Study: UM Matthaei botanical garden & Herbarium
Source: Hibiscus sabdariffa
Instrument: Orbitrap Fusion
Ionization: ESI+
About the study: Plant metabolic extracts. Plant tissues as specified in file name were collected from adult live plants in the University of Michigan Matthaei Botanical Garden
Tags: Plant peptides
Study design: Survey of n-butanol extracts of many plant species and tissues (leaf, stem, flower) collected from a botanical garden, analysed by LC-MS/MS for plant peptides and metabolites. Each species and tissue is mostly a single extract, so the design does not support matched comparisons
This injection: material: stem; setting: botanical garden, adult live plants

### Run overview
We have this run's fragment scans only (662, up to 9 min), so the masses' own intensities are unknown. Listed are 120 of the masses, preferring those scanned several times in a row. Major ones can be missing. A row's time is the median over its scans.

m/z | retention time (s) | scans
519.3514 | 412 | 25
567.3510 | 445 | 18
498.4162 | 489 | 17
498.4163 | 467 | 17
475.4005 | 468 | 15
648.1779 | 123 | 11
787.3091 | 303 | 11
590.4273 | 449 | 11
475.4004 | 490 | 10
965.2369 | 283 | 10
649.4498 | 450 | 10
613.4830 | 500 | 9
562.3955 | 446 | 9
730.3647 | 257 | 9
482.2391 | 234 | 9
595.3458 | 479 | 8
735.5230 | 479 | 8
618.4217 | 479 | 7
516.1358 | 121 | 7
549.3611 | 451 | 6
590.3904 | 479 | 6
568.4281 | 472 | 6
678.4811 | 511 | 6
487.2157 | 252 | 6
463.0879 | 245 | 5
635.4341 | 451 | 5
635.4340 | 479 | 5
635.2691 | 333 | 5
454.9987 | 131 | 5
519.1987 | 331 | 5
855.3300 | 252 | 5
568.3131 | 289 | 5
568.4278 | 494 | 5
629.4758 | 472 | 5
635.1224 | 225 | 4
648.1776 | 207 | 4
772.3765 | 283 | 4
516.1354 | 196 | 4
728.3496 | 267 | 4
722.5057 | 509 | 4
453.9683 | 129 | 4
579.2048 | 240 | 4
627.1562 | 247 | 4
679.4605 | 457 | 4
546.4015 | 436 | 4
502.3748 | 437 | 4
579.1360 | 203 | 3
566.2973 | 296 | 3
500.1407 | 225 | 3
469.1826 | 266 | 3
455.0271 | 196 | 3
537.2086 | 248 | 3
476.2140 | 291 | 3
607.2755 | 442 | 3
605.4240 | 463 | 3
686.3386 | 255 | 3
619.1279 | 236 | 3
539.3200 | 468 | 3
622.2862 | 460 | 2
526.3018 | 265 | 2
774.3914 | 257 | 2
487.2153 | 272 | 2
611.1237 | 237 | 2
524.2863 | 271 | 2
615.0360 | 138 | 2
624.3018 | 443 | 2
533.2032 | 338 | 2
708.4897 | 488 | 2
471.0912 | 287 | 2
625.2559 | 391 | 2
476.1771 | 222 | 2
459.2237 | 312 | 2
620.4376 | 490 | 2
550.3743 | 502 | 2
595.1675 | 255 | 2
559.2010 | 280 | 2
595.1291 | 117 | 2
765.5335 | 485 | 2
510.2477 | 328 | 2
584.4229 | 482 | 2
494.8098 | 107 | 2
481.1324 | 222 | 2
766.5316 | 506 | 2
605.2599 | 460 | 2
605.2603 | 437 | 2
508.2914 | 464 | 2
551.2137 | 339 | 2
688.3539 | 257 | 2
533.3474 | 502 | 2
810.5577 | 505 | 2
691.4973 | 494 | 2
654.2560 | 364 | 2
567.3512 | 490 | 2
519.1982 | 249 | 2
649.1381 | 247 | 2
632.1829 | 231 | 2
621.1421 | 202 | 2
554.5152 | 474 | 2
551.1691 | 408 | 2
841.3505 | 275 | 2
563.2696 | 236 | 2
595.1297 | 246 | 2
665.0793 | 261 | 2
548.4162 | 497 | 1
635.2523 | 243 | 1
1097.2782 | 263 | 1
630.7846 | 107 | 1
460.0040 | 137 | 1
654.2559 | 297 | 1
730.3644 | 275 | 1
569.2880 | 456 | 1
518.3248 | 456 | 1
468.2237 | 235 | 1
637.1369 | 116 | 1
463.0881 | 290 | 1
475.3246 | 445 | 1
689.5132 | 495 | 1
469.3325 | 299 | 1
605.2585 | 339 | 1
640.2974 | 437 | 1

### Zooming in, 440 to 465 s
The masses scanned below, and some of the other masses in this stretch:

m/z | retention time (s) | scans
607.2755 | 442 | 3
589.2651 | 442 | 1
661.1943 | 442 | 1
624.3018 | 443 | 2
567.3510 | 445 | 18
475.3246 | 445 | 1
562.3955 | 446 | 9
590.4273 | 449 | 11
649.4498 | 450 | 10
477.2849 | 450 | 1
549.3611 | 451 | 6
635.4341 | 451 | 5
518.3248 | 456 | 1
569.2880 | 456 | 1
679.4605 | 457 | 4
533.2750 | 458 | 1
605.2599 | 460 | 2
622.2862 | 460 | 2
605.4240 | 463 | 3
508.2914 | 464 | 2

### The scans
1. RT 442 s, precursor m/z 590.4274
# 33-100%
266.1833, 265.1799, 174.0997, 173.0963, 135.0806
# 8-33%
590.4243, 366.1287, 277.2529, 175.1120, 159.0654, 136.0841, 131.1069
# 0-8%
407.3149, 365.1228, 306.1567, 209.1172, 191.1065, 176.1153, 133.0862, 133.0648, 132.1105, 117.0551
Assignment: Ion C31H60NO9+, likely [M+NH4]+ of C31H56O9; structure open. A better scan would help confirm this. Confidence 0.82.
Peak assignments:
  117.0551 C5H9O3+
  131.1069 C7H15O2+
  133.0648 C9H9O+
  135.0806 C9H11O+
  159.0654 C7H11O4+
  173.0963 C12H13O+
  175.1120 C12H15O+
  191.1065 C12H15O2+
  209.1172 C12H17O3+
  265.1799 C16H25O3+
  277.2529 C19H33O+
  590.4243 precursor
Structure candidates for C31H56O9 [M+NH4]+, most likely first:
  24% CCCCCCCCCc1ccc(OCCOCCOCCOCCOCCOCCOCCOCCO)cc1
  16% CCCCCCC(C)(C)c1ccc(OCCOCCOCCOCCOCCOCCOCCOCCO)cc1
  60% other

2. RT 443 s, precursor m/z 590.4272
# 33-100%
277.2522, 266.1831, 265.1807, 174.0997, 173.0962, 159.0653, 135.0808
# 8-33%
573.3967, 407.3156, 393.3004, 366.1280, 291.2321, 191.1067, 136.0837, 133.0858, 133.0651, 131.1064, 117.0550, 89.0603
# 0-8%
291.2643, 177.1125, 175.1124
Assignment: Tentatively CCCCCCCCCc1ccc(OCCOCCOCCOCCOCCOCCOCCOCCO)cc1 or a related isomer (C31H56O9, [M+NH4]+). A better scan would help confirm this. Confidence 0.50.
Peak assignments:
  117.0550 C5H9O3+
  131.1064 C7H15O2+
  133.0651 C9H9O+
  135.0808 C9H11O+
  159.0653 C7H11O4+
  173.0962 C12H13O+
  175.1124 C12H15O+
  191.1067 C12H15O2+
  265.1807 C16H25O3+
  277.2522 C19H33O+
  291.2321 C19H31O2+
Structure candidates for C31H56O9 [M+NH4]+, most likely first:
  24% CCCCCCCCCc1ccc(OCCOCCOCCOCCOCCOCCOCCOCCO)cc1
  16% CCCCCCC(C)(C)c1ccc(OCCOCCOCCOCCOCCOCCOCCOCCO)cc1
  60% other

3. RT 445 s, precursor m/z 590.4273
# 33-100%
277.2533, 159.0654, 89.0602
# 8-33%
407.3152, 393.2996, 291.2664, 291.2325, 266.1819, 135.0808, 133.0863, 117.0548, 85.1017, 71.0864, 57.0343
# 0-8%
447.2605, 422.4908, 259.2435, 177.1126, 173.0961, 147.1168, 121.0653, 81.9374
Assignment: Tentatively CCCCCCCCCc1ccc(OCCOCCOCCOCCOCCOCCOCCOCCO)cc1 or a related isomer (C31H56O9, [M+NH4]+). A better scan would help confirm this. Confidence 0.50.
Peak assignments:
  57.0343 C3H5O+
  71.0864 C5H11+
  85.1017 C6H13+
  117.0548 C5H9O3+
  121.0653 C8H9O+
  135.0808 C9H11O+
  147.1168 C11H15+
  159.0654 C7H11O4+
  173.0961 C12H13O+
  259.2435 C19H31+
  277.2533 C19H33O+
  291.2325 C19H31O2+
  447.2605 C22H39O9+
Structure candidates for C31H56O9 [M+NH4]+, most likely first:
  24% CCCCCCCCCc1ccc(OCCOCCOCCOCCOCCOCCOCCOCCO)cc1
  16% CCCCCCC(C)(C)c1ccc(OCCOCCOCCOCCOCCOCCOCCOCCO)cc1
  60% other

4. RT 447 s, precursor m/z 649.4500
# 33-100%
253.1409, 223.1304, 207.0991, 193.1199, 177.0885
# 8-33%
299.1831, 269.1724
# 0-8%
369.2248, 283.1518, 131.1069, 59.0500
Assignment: Small ions: 131.1069 C7H15O2+. Tentative formulas, best first: C32H66NaO11+, score 0.15. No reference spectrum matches.

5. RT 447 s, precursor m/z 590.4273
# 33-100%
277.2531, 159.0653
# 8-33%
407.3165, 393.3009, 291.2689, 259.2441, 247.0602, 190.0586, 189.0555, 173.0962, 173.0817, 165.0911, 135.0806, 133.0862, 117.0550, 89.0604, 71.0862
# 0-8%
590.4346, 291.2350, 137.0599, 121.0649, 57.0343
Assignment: Ion C31H60NO9+, likely [M+NH4]+ of C31H56O9; structure open. A better scan would help confirm this. Confidence 0.84.
Peak assignments:
  57.0343 C3H5O+
  71.0862 C5H11+
  117.0550 C5H9O3+
  121.0649 C8H9O+
  135.0806 C9H11O+
  137.0599 C8H9O2+
  159.0653 C7H11O4+
  165.0911 C10H13O2+
  173.0817 C8H13O4+
  173.0962 C12H13O+
  189.0555 C11H9O3+
  247.0602 C13H11O5+
  277.2531 C19H33O+
  291.2689 C20H35O+
Structure candidates for C31H56O9 [M+NH4]+, most likely first:
  24% CCCCCCCCCc1ccc(OCCOCCOCCOCCOCCOCCOCCOCCO)cc1
  16% CCCCCCC(C)(C)c1ccc(OCCOCCOCCOCCOCCOCCOCCOCCO)cc1
  60% other

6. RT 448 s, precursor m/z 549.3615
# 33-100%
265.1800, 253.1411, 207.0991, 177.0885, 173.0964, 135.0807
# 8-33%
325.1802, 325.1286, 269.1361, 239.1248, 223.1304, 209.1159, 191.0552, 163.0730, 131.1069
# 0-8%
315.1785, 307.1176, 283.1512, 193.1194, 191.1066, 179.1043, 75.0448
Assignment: Small ions: 135.0807 C9H11O+, 131.1069 C7H15O2+, 75.0448 C3H7O2+. No confident formula. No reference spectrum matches.

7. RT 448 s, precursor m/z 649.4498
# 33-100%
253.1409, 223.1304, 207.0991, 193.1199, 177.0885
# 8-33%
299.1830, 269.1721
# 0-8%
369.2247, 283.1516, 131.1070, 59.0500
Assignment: Tentative formulas, best first: C32H66NaO11+, score 0.16. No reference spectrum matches.

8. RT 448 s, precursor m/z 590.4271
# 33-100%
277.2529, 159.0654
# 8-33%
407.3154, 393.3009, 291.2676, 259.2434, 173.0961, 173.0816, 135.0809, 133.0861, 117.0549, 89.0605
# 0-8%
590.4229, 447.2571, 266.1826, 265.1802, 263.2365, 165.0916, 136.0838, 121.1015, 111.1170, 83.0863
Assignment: Ion C31H60NO9+, likely [M+NH4]+ of C31H56O9; structure open. A better scan would help confirm this. Confidence 0.78.
Peak assignments:
  83.0863 C6H11+
  111.1170 C8H15+
  117.0549 C5H9O3+
  121.1015 C9H13+
  135.0809 C9H11O+
  159.0654 C7H11O4+
  165.0916 C10H13O2+
  173.0816 C8H13O4+
  173.0961 C12H13O+
  259.2434 C19H31+
  263.2365 C18H31O+
  265.1802 C16H25O3+
  277.2529 C19H33O+
  291.2676 C20H35O+
  447.2571 C22H39O9+
  590.4229 precursor
Structure candidates for C31H56O9 [M+NH4]+, most likely first:
  22% CCCCCCCCCc1ccc(OCCOCCOCCOCCOCCOCCOCCOCCO)cc1
  14% CCCCCCC(C)(C)c1ccc(OCCOCCOCCOCCOCCOCCOCCOCCO)cc1
  64% other

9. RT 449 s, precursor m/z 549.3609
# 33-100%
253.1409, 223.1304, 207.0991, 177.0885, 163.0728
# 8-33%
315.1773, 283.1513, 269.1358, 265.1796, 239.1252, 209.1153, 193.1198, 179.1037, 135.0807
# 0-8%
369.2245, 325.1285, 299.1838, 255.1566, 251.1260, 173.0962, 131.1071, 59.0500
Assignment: Small ions: 135.0807 C9H11O+, 131.1071 C7H15O2+. No confident formula. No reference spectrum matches.

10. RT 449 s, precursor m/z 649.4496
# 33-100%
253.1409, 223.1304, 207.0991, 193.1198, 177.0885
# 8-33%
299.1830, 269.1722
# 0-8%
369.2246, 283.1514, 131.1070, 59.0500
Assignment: Small ions: 131.1070 C7H15O2+. Tentative formulas, best first: C32H66NaO11+, score 0.17. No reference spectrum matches.

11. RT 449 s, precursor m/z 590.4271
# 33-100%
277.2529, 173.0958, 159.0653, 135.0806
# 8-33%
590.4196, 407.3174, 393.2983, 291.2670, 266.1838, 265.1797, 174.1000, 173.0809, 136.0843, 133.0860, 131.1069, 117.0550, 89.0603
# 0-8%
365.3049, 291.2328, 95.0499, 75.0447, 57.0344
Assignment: Ion C31H60NO9+, likely [M+NH4]+ of C31H56O9; structure open. A better scan would help confirm this. Confidence 0.72.
Peak assignments:
  57.0344 C3H5O+
  75.0447 C3H7O2+
  95.0499 C6H7O+
  117.0550 C5H9O3+
  131.1069 C7H15O2+
  135.0806 C9H11O+
  159.0653 C7H11O4+
  173.0809 C8H13O4+
  173.0958 C12H13O+
  265.1797 C16H25O3+
  277.2529 C19H33O+
  291.2328 C19H31O2+
  291.2670 C20H35O+
  365.3049 C23H41O3+
Structure candidates for C31H56O9 [M+NH4]+, most likely first:
  22% CCCCCCCCCc1ccc(OCCOCCOCCOCCOCCOCCOCCOCCO)cc1
  14% CCCCCCC(C)(C)c1ccc(OCCOCCOCCOCCOCCOCCOCCOCCO)cc1
  64% other

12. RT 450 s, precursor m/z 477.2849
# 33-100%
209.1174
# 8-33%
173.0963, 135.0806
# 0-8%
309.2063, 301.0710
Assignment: [M+H]+ of C27H40O7, probably CCCCOCCOCC(O)COc1ccc(C(C)(C)c2ccc(OCC(O)CO)cc2)cc1. Confidence 0.73. Class: Benzene and substituted derivatives.
Peak assignments:
  135.0806 C9H11O+
  173.0963 C12H13O+
  209.1174 C12H17O3+ from *C(C)(C)c1ccc(OCC(O)CO)cc1
  309.2063 C18H29O4+
Structure candidates for C27H40O7 [M+H]+, most likely first:
  73% CCCCOCCOCC(O)COc1ccc(C(C)(C)c2ccc(OCC(O)CO)cc2)cc1
  27% other

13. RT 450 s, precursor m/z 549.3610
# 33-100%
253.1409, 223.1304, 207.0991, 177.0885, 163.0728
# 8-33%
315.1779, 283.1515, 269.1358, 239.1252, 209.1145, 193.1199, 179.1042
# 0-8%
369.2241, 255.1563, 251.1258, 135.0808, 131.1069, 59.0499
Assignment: Small ions: 131.1069 C7H15O2+. No confident formula. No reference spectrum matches.

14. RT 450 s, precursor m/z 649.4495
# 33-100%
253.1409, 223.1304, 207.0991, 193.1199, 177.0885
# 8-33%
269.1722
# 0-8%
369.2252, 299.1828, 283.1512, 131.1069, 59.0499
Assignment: Small ions: 131.1069 C7H15O2+. Tentative formulas, best first: C32H66NaO11+, score 0.33. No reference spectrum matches.

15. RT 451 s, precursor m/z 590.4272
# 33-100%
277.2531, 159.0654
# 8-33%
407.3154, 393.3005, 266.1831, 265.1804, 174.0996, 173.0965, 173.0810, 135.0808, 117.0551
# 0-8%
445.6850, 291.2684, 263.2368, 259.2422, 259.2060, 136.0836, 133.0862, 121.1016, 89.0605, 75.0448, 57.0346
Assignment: Ion C31H60NO9+, likely [M+NH4]+ of C31H56O9; structure open. A better scan would help confirm this. Confidence 0.80.
Peak assignments:
  75.0448 C3H7O2+
  117.0551 C5H9O3+
  121.1016 C9H13+
  135.0808 C9H11O+
  159.0654 C7H11O4+
  173.0810 C8H13O4+
  173.0965 C12H13O+
  259.2060 C18H27O+
  259.2422 C19H31+
  265.1804 C16H25O3+
  277.2531 C19H33O+
Structure candidates for C31H56O9 [M+NH4]+, most likely first:
  22% CCCCCCCCCc1ccc(OCCOCCOCCOCCOCCOCCOCCOCCO)cc1
  14% CCCCCCC(C)(C)c1ccc(OCCOCCOCCOCCOCCOCCOCCOCCO)cc1
  64% other

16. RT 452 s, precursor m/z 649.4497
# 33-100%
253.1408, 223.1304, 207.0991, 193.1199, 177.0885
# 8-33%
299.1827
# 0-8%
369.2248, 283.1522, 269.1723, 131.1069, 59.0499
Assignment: Tentative composition C32H66NaO11+. Another ion of the same compound would help confirm this. Confidence 0.62.
Peak assignments:
  131.1069 C7H15O2+
  269.1723 C13H26NaO4+
  299.1827 C14H28NaO5+

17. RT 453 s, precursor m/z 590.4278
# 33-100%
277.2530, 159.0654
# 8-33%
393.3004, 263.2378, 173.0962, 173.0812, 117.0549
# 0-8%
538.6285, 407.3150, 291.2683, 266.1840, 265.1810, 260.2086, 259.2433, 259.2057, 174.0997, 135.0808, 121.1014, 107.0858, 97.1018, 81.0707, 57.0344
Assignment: Small ions: 135.0808 C9H11O+, 117.0549 C5H9O3+, 57.0344 C3H5O+. No confident formula. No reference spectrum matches.

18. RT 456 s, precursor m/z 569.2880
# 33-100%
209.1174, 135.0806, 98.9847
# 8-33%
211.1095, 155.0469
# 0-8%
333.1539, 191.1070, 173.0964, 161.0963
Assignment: Small ions: 135.0806 C9H11O+. Tentative formulas, best first: C29H46O9P+, score 0.49; C34H42NaO6+, score 0.10. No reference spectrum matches.

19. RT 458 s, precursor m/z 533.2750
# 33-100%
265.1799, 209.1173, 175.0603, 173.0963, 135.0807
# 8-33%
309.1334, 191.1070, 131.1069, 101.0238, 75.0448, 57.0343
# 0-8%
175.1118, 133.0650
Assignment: Ion C29H41O9+, likely [M+H]+ of C29H40O9; structure open. Confidence 0.99. Class: Benzene and substituted derivatives.
Peak assignments:
  57.0343 C3H5O+
  75.0448 C3H7O2+
  101.0238 C4H5O3+
  131.1069 C7H15O2+
  133.0650 C9H9O+
  135.0807 C9H11O+
  173.0963 C12H13O+
  175.0603 C7H11O5+
  175.1118 C12H15O+
  191.1070 C12H15O2+
  209.1173 C12H17O3+
  265.1799 C16H25O3+
  309.1334 C16H21O6+

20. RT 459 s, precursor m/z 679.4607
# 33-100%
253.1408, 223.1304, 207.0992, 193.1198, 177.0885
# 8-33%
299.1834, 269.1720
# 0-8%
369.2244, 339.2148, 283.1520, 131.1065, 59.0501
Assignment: [M+Na]+ of C33H68O12, probably PPG (11), CC(O)COC(C)COC(C)COC(C)COC(C)COC(C)COC(C)COC(C)COC(C)COC(C)COC(C)CO. Another ion of the same compound would help confirm this. Confidence 0.71.
Peak assignments:
  131.1065 C7H15O2+
  269.1720 C13H26NaO4+
  299.1834 C14H28NaO5+

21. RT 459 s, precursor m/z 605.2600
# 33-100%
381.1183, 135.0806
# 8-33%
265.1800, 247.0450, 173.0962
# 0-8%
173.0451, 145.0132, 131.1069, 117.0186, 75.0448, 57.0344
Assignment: Ion formula C31H41O12+; adduct and structure open. Another ion of the same compound would help confirm this. Confidence 0.95.
Peak assignments:
  57.0344 C3H5O+
  75.0448 C3H7O2+
  117.0186 C4H5O4+
  131.1069 C7H15O2+
  135.0806 C9H11O+
  145.0132 C5H5O5+
  173.0962 C12H13O+
  247.0450 C9H11O8+
  265.1800 C16H25O3+
  381.1183 C18H21O9+

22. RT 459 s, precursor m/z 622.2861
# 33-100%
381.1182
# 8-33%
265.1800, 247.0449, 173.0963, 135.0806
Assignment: Ion C31H44NO12+, likely [M+NH4]+ of C31H40O12; structure open. Confidence 0.96. Class: Benzene and substituted derivatives.
Peak assignments:
  135.0806 C9H11O+
  173.0963 C12H13O+
  247.0449 C9H11O8+
  265.1800 C16H25O3+
  381.1182 C18H21O9+

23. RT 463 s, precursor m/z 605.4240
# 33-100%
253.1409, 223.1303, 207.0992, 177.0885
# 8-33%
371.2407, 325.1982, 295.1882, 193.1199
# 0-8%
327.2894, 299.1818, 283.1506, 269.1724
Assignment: Tentatively Polidocanol, CCCCCCCCCCCCOCCOCCOCCOCCOCCOCCOCCOCCOCCO or a related isomer (C30H62O10, [M+Na]+). Another ion of the same compound would help confirm this. Confidence 0.60.
Peak assignments:
  299.1818 C14H28NaO5+
  371.2407 C18H36NaO6+

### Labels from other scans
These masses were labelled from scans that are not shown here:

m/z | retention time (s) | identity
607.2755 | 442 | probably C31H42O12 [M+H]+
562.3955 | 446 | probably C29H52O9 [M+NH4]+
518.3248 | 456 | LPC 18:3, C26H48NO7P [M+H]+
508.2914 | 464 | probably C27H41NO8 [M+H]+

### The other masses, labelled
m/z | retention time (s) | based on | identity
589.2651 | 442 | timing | probably [M+H-H2O]+ of the molecule that gives 607.2755 (C31H42O12)
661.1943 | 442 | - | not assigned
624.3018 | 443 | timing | probably [M+NH4]+ of the molecule that gives 607.2755 (C31H42O12)
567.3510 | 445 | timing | probably [M+Na]+ of the molecule that gives 562.3955 (C29H52O9)
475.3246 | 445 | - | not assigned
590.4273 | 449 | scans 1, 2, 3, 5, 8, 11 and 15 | tentatively CCCCCCCCCc1ccc(OCCOCCOCCOCCOCCOCCOCCOCCO)cc1 or an isomer, C31H56O9 [M+NH4]+, usually a lab contaminant
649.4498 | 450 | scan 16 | tentatively C32H66NaO11+
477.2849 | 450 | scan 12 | likely CCCCOCCOCC(O)COc1ccc(C(C)(C)c2ccc(OCC(O)CO)cc2)cc1, C27H40O7 [M+H]+, usually a lab contaminant
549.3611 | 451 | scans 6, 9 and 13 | not assigned
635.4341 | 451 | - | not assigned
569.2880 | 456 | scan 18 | not assigned
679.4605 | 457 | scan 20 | likely PPG (11), C33H68O12 [M+Na]+, usually a lab contaminant
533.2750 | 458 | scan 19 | probably C29H40O9 [M+H]+
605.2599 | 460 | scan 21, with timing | probably [M+H]+ of the molecule that gives 622.2862 (C31H40O12)
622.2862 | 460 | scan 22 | probably C31H40O12 [M+NH4]+
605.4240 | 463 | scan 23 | tentatively Polidocanol or an isomer, C30H62O10 [M+Na]+, usually a lab contaminant

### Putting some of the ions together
- At 442 s, 3 masses probably come from one molecule, C31H42O12: 607.2755 [M+H]+, 624.3018 [M+NH4]+ and 589.2651 [M+H-H2O]+.
- At 446 s, 2 masses probably come from one molecule, C29H52O9: 562.3955 [M+NH4]+ and 567.3510 [M+Na]+.
- At 460 s, 2 masses probably come from one molecule, C31H40O12: 622.2862 [M+NH4]+ and 605.2599 [M+H]+.